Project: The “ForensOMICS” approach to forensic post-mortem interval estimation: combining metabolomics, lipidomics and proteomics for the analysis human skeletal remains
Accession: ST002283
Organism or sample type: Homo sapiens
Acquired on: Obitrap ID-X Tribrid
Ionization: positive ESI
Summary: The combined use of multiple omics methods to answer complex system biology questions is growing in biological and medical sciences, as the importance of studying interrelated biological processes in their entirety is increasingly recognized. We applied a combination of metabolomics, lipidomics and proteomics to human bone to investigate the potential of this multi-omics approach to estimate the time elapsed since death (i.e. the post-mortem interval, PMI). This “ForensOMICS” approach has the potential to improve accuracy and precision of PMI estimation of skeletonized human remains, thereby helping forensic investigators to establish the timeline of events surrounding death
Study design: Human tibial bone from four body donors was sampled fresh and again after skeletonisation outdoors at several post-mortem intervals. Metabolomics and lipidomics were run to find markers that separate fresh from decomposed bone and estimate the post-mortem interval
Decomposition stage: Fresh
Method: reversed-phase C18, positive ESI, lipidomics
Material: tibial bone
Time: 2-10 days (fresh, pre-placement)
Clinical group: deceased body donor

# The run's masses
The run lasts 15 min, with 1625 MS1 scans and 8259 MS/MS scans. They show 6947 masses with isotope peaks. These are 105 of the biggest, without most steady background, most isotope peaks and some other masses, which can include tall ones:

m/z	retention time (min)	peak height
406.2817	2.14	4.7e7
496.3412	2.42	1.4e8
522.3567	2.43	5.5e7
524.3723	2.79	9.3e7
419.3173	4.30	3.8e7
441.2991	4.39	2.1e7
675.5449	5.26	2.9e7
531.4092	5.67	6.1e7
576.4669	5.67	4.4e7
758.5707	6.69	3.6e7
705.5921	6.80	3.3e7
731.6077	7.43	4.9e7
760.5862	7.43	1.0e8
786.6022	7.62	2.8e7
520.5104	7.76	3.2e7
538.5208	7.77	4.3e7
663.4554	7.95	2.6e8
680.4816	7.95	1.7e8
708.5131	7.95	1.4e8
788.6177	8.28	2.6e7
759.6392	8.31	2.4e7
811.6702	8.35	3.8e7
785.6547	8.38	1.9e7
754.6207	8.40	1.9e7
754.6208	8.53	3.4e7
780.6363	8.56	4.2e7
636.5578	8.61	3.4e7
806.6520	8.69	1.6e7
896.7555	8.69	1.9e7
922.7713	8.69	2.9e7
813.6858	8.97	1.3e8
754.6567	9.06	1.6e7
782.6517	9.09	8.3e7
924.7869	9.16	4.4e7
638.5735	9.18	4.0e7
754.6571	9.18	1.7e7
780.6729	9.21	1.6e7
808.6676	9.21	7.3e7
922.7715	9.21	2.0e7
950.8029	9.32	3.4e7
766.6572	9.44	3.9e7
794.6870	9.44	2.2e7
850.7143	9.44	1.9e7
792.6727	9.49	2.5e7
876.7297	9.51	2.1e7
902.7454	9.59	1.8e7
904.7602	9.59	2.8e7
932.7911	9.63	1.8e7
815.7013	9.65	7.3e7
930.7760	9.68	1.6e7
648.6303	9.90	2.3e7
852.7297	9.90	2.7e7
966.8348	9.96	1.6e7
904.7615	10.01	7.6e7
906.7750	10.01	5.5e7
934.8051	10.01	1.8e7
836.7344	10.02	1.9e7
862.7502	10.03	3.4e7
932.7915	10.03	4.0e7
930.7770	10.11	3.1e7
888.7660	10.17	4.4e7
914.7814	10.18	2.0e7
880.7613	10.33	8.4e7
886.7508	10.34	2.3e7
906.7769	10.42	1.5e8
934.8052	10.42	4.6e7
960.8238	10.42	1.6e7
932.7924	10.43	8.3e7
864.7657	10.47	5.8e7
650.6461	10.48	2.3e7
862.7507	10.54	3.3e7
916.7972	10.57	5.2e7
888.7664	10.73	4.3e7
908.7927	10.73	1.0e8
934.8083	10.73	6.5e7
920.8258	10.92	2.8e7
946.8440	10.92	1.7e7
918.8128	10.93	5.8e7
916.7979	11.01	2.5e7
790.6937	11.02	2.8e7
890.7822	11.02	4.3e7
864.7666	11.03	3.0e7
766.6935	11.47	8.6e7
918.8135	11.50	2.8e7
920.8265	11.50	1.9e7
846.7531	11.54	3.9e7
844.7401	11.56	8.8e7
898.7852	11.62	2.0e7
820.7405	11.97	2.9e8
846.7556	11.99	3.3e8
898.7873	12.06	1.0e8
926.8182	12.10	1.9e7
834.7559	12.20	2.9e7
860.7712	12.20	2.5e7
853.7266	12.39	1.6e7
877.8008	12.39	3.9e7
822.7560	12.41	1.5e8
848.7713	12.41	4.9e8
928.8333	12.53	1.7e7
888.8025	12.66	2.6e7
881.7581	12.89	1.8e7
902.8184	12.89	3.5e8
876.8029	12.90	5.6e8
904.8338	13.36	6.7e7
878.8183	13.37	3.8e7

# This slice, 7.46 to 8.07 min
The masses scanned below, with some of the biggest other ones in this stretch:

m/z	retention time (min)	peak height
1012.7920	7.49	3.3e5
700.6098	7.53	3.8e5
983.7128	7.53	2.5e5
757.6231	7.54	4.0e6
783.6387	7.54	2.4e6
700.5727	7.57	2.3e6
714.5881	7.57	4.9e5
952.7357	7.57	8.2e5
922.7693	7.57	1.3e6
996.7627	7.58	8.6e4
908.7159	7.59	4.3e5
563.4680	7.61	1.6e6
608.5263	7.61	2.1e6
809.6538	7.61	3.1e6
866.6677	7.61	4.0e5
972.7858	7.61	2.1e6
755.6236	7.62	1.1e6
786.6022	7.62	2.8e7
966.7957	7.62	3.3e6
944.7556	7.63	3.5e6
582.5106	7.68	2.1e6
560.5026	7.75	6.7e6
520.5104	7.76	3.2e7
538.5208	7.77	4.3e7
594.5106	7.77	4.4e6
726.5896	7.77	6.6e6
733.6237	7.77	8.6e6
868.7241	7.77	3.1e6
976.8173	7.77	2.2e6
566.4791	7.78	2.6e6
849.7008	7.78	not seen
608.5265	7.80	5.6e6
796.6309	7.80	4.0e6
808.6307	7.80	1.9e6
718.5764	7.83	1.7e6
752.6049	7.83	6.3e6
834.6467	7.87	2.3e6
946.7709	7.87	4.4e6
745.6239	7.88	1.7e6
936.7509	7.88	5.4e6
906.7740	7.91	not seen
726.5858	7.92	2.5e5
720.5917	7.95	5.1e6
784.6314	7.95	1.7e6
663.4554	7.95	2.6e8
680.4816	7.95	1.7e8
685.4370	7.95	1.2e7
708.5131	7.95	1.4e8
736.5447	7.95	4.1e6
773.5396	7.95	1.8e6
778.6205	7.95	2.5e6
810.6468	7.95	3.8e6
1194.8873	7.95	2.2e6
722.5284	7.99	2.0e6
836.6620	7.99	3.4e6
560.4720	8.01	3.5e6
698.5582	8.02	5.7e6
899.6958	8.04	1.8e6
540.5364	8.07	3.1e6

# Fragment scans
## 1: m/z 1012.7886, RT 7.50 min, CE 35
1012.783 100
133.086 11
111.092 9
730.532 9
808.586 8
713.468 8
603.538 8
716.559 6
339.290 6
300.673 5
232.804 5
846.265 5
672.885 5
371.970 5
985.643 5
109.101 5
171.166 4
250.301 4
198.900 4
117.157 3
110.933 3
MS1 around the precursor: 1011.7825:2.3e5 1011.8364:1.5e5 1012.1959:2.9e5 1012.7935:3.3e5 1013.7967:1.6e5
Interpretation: Small ions: 111.092 C6H11N2+, 109.101 C8H13+.

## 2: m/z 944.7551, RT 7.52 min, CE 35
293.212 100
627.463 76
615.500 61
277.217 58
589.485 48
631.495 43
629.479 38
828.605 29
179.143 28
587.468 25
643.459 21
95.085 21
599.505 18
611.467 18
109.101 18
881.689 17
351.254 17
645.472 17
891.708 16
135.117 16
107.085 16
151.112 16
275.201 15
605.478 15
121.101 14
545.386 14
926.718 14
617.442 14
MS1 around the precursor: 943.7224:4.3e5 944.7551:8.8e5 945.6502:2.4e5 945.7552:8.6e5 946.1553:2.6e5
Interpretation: Likely formula C57H98O9 ([M+NH4]+, ion C57H102NO9+). Confidence 0.88.
Fragment ions:
95.085 C7H11+
107.085 C8H11+
109.101 C8H13+
121.101 C9H13+
135.117 C10H15+
151.112 C10H15O+
179.143 C12H19O+
275.201 C18H27O2+
277.217 C18H29O2+
293.212 C18H29O3+
351.254 C21H35O4+
545.386 C33H53O6+
587.468 C37H63O5+
589.485 C37H65O5+
599.505 C39H67O4+
605.478 C37H65O6+
611.467 C39H63O5+
615.500 C39H67O5+
617.442 C37H61O7+
627.463 C39H63O6+
629.479 C39H65O6+
631.495 C39H67O6+
643.459 C39H63O7+
645.472 C39H65O7+
881.689 C55H93O8+
891.708 C57H95O7+
926.718 C57H98O9+•

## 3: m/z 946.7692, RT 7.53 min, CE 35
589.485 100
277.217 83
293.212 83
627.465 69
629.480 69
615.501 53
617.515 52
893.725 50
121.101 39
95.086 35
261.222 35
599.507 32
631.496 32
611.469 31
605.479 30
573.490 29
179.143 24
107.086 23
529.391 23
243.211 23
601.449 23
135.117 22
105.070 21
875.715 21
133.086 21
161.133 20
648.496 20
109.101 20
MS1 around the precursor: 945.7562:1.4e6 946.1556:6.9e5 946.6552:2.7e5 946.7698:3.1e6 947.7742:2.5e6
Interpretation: Best ion formula, uncertain: C57H104NO9+.
Fragment ions:
95.086 C7H11+
105.070 C8H9+
107.086 C8H11+
109.101 C8H13+
121.101 C9H13+
135.117 C10H15+
161.133 C12H17+
179.143 C12H19O+
243.211 C18H27+
261.222 C18H29O+
277.217 C18H29O2+
293.212 C18H29O3+
529.391 C33H53O5+
573.490 C37H65O4+
589.485 C37H65O5+
601.449 C37H61O6+
605.479 C37H65O6+
615.501 C39H67O5+
617.515 C39H69O5+
629.480 C39H65O6+
631.496 C39H67O6+
648.496 C39H68O7+•
875.715 C57H95O6+
893.725 C57H97O7+

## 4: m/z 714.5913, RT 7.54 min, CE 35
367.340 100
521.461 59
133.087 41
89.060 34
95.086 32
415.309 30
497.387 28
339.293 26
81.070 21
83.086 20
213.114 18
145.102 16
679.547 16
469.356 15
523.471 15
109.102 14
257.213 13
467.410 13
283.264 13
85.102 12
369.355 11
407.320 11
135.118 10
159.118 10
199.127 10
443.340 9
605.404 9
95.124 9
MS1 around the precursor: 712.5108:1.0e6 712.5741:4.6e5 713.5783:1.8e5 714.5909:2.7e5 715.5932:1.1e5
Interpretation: Best ion formula, uncertain: C41H80NO8+.

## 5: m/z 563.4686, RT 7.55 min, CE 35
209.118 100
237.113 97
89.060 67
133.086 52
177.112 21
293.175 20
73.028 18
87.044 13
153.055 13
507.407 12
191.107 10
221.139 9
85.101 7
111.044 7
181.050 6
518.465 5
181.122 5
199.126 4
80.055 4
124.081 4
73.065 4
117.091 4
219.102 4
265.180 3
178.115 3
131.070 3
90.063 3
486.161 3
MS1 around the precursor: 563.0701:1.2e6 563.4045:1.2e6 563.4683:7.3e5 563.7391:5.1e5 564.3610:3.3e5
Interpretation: Likely formula C35H62O5 ([M+H]+, ion C35H63O5+). A better scan would help confirm this. Confidence 0.90. The spectrum may be mixed.
Fragment ions:
73.028 C3H5O2+
73.065 C4H9O+
85.101 C6H13+
87.044 C4H7O2+
111.044 C6H7O2+
117.091 C6H13O2+
153.055 C8H9O3+
181.050 C9H9O4+
181.122 C11H17O2+
191.107 C12H15O2+
209.118 C12H17O3+
237.113 C13H17O4+
293.175 C17H25O4+
507.407 C31H55O5+

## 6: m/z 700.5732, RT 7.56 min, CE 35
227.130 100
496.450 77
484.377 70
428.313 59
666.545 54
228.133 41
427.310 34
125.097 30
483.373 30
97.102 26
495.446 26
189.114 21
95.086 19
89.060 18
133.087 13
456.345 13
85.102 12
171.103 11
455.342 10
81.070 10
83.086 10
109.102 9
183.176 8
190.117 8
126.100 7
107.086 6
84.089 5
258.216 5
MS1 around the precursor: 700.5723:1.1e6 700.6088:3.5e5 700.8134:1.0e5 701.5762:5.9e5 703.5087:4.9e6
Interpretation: Best ion formula, uncertain: C40H78NO8+. Confidence 0.76.
Fragment ions:
81.070 C6H9+
83.086 C6H11+
85.102 C6H13+
95.086 C7H11+
97.102 C7H13+
107.086 C8H11+
109.102 C8H13+
125.097 C8H13O+
227.130 C15H17NO+•
666.545 C40H74O7+•

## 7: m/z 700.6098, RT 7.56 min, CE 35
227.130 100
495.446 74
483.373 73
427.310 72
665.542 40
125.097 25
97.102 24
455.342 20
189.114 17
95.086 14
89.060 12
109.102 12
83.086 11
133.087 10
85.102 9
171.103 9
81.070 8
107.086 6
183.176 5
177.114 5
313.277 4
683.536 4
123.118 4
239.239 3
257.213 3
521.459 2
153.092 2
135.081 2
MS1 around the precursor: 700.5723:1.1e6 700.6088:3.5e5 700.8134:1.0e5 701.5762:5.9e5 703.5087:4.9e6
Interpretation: Best ion formula, uncertain: C41H82NO7+. The spectrum may be mixed.

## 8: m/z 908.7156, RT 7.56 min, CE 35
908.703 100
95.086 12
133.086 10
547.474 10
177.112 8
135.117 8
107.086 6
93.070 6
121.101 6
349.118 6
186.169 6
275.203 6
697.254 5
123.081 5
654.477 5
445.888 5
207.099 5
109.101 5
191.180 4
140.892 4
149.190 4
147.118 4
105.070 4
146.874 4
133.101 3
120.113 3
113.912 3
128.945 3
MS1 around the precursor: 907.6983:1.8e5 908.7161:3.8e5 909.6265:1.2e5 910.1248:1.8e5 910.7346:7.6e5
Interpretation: Small ions: 147.118 C11H15+, 135.117 C10H15+, 123.081 C8H11O+, 121.101 C9H13+, 120.113 C4H14N3O+, 109.101 C8H13+, 107.086 C8H11+, 105.070 C8H9+, 95.086 C7H11+, 93.070 C7H9+.

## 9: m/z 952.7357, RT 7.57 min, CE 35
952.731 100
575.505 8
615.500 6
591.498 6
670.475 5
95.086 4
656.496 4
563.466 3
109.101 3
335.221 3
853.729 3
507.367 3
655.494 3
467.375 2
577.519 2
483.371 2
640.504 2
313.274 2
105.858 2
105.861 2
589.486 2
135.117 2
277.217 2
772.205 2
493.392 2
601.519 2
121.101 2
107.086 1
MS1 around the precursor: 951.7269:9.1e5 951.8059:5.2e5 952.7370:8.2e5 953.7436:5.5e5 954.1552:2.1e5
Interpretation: Small ions: 135.117 C10H15+, 121.101 C9H13+, 109.101 C8H13+, 107.086 C8H11+, 95.086 C7H11+.

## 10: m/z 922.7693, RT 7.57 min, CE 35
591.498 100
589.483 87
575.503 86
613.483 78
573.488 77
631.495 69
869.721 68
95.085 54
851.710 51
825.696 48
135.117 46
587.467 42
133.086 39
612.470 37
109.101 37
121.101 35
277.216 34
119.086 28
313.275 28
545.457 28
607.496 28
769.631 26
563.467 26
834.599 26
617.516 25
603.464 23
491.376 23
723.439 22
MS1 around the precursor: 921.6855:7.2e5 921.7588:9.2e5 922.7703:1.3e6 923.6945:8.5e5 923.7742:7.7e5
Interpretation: Best ion formula, uncertain: C55H104NO9+. Confidence 0.66.
Fragment ions:
95.085 C7H11+
109.101 C8H13+
119.086 C9H11+
121.101 C9H13+
135.117 C10H15+
277.216 C18H29O2+
313.275 C19H37O3+
491.376 C33H49NO2+•
545.457 C35H61O4+
563.467 C35H63O5+
573.488 C37H65O4+
575.503 C37H67O4+
589.483 C37H65O5+
591.498 C37H67O5+
607.496 C37H67O6+
617.516 C39H69O5+
825.696 C53H93O6+
851.710 C55H95O6+
869.721 C55H97O7+

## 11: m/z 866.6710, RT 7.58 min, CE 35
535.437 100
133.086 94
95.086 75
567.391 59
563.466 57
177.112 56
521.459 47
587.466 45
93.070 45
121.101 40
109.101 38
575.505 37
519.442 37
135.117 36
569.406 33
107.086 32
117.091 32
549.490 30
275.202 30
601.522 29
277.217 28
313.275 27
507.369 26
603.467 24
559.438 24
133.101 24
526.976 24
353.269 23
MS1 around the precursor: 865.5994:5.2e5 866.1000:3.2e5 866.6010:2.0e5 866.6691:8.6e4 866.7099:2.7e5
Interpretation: Small ions: 135.117 C10H15+, 121.101 C9H13+, 117.091 C6H13O2+, 109.101 C8H13+, 107.086 C8H11+, 95.086 C7H11+, 93.070 C7H9+. The spectrum may be mixed.

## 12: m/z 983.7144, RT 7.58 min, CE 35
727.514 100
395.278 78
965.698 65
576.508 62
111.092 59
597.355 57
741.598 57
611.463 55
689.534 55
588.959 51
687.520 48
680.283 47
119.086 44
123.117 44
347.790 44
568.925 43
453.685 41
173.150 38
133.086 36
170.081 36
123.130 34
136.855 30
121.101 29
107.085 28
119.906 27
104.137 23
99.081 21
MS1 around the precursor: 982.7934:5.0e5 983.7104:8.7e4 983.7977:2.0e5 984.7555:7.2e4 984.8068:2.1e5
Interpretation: Best ion formula, uncertain: C54H99N2O13+. Confidence 0.54. The spectrum may be mixed.
Fragment ions:
99.081 C6H11O+
107.085 C8H11+
111.092 C6H11N2+
119.086 C9H11+
121.101 C9H13+
123.117 C9H15+
170.081 C8H12NO3+
395.278 C23H39O5+
611.463 C34H63N2O7+
687.520 C42H71O7+
741.598 C42H81N2O8+

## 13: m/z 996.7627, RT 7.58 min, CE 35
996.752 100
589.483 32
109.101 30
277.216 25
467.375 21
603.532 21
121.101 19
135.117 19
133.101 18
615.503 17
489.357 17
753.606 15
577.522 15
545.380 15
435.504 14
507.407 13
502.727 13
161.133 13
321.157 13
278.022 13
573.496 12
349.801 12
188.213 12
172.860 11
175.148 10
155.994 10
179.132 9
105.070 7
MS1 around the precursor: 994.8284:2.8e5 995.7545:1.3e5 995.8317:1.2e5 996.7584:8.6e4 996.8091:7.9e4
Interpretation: Small ions: 161.133 C12H17+, 135.117 C10H15+, 121.101 C9H13+, 109.101 C8H13+, 105.070 C8H9+.

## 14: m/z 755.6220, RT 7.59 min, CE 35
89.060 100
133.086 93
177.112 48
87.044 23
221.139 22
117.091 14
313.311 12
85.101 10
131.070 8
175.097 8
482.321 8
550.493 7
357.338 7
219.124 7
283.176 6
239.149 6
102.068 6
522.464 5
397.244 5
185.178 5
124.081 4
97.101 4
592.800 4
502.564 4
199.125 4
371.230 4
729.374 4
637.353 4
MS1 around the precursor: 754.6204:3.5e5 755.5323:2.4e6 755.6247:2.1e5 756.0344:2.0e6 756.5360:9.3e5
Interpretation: Small ions: 131.070 C6H11O3+, 117.091 C6H13O2+, 89.060 C4H9O2+, 87.044 C4H7O2+, 85.101 C6H13+. Commonly read as 89.060 (polyethylene glycol unit), though other structures fit. The spectrum may be mixed.

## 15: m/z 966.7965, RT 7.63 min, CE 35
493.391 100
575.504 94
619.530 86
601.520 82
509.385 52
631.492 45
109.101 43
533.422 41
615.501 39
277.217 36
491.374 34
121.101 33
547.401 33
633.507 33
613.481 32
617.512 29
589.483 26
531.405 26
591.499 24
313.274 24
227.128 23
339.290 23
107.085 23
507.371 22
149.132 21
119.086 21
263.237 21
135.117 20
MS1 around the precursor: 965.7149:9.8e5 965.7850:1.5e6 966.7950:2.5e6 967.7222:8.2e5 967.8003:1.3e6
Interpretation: Small ions: 149.132 C11H17+, 135.117 C10H15+, 121.101 C9H13+, 119.086 C9H11+, 109.101 C8H13+, 107.085 C8H11+.

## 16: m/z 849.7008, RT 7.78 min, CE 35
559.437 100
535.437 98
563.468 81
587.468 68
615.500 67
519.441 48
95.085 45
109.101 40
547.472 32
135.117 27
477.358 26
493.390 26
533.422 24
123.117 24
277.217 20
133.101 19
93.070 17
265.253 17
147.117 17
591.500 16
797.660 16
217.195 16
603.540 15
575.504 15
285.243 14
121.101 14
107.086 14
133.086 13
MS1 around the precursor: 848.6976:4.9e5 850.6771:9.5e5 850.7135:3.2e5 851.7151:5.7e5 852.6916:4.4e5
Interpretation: Small ions: 147.117 C11H15+, 135.117 C10H15+, 123.117 C9H15+, 121.101 C9H13+, 109.101 C8H13+, 107.086 C8H11+, 95.085 C7H11+, 93.070 C7H9+.

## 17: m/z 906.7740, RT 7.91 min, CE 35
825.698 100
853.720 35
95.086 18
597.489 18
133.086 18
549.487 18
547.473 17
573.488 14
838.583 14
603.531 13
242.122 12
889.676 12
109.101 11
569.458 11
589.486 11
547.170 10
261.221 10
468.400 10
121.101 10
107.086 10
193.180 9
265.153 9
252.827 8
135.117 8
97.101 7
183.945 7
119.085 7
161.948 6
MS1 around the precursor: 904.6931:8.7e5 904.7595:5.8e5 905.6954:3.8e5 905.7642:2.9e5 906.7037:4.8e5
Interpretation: Best ion formula, uncertain: C55H104NO8+.
Fragment ions:
95.086 C7H11+
97.101 C7H13+
107.086 C8H11+
109.101 C8H13+
119.085 C9H11+
121.101 C9H13+
135.117 C10H15+
261.221 C18H29O+
547.473 C35H63O4+
549.487 C35H65O4+
573.488 C37H65O4+
825.698 C53H93O6+

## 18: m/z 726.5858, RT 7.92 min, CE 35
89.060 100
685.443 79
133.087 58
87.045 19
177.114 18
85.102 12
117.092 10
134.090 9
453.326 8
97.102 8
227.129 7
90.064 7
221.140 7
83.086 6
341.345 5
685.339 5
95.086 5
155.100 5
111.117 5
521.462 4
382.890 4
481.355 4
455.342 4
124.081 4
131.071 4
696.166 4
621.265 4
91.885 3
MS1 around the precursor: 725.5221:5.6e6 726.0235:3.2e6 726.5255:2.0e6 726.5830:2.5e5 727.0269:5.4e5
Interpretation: Small ions: 97.102 C7H13+, 95.086 C7H11+, 89.060 C4H9O2+, 87.045 C4H7O2+, 85.102 C6H13+, 83.086 C6H11+. Commonly read as 89.060 (polyethylene glycol unit), though other structures fit. The spectrum may be mixed.

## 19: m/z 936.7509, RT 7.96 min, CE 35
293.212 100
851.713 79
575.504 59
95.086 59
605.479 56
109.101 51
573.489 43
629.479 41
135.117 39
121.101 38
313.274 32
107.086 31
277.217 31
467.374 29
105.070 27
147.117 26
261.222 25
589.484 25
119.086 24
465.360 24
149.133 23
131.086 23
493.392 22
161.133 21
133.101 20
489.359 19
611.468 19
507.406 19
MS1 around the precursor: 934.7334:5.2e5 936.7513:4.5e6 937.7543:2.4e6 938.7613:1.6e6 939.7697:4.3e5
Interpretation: Small ions: 161.133 C12H17+, 149.133 C11H17+, 147.117 C11H15+, 135.117 C10H15+, 131.086 C10H11+, 121.101 C9H13+, 119.086 C9H11+, 109.101 C8H13+, 107.086 C8H11+, 105.070 C8H9+, 95.086 C7H11+.

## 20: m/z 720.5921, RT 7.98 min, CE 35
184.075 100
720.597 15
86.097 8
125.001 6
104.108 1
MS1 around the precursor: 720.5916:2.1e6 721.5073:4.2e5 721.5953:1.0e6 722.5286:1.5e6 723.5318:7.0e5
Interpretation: Ion formula C40H83NO7P+; adduct and structure open. Confidence 1.00.
Fragment ions:
86.097 C5H12N+
125.001 C2H6O4P+
184.075 C12H10NO+
720.597 precursor

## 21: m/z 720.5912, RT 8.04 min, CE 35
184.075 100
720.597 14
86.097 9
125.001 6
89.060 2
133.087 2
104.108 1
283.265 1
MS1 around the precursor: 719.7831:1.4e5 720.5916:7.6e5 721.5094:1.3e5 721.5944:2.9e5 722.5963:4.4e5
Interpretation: [M+H]+ of PC O-32:0, C40H82NO7P. Confidence 0.91.
Fragment ions:
86.097 C5H12N+
125.001 C2H6O4P+
184.075 C12H10NO+
720.597 precursor

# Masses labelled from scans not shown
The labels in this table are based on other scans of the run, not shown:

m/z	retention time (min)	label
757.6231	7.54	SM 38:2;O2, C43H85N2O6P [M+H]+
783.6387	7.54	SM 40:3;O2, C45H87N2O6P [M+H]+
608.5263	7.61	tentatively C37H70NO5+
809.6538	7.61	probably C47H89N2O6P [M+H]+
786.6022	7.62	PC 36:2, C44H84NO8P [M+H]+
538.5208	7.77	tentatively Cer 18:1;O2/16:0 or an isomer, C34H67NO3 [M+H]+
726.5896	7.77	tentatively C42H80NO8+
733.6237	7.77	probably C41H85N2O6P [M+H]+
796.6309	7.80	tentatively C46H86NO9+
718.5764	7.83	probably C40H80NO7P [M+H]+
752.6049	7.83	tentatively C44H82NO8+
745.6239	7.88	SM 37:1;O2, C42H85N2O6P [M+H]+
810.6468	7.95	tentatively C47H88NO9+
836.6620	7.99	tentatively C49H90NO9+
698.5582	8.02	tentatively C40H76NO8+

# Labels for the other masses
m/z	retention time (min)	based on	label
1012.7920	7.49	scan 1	unknown
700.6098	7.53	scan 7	tentatively C41H82NO7+ (the spectrum may be mixed)
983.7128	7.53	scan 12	tentatively C54H99N2O13+ (the spectrum may be mixed)
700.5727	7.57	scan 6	tentatively C40H78NO8+
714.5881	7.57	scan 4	tentatively C41H80NO8+
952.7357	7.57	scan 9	unknown
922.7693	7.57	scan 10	tentatively C55H104NO9+
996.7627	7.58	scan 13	unknown
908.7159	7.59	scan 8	unknown
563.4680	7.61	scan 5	probably C35H62O5 [M+H]+ (the spectrum may be mixed)
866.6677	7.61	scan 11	unknown
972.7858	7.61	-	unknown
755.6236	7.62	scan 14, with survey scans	probably an isotope peak of 754.6204
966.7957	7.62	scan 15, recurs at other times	unknown (perhaps background, or a peak's tail)
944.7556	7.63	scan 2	probably C57H98O9 [M+NH4]+
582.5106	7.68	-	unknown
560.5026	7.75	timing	probably [M+Na]+ of the molecule that gives 538.5208 (tentatively Cer 18:1;O2/16:0 or an isomer)
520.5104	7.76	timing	probably [M+H-H2O]+ of the molecule that gives 538.5208 (tentatively Cer 18:1;O2/16:0 or an isomer)
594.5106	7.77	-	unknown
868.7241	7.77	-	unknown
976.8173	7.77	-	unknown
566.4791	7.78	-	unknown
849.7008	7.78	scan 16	unknown
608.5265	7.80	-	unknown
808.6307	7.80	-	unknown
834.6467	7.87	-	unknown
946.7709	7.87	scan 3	tentatively C57H104NO9+
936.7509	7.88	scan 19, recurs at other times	unknown (perhaps background, or a peak's tail)
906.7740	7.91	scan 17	tentatively C55H104NO8+ (not in the survey scan, so doubtful)
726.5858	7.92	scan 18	unknown
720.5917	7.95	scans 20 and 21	PC O-32:0, C40H82NO7P [M+H]+
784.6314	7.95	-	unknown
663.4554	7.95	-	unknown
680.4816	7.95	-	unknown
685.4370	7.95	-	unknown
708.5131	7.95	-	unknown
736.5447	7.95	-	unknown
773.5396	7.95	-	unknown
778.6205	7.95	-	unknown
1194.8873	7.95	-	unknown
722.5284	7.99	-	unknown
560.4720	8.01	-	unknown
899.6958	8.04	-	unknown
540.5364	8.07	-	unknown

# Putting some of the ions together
- At 7.77 min, 3 masses probably come from one molecule, tentatively Cer 18:1;O2/16:0 or an isomer (C34H67NO3): 538.5208 [M+H]+, 560.5026 [M+Na]+ and 520.5104 [M+H-H2O]+.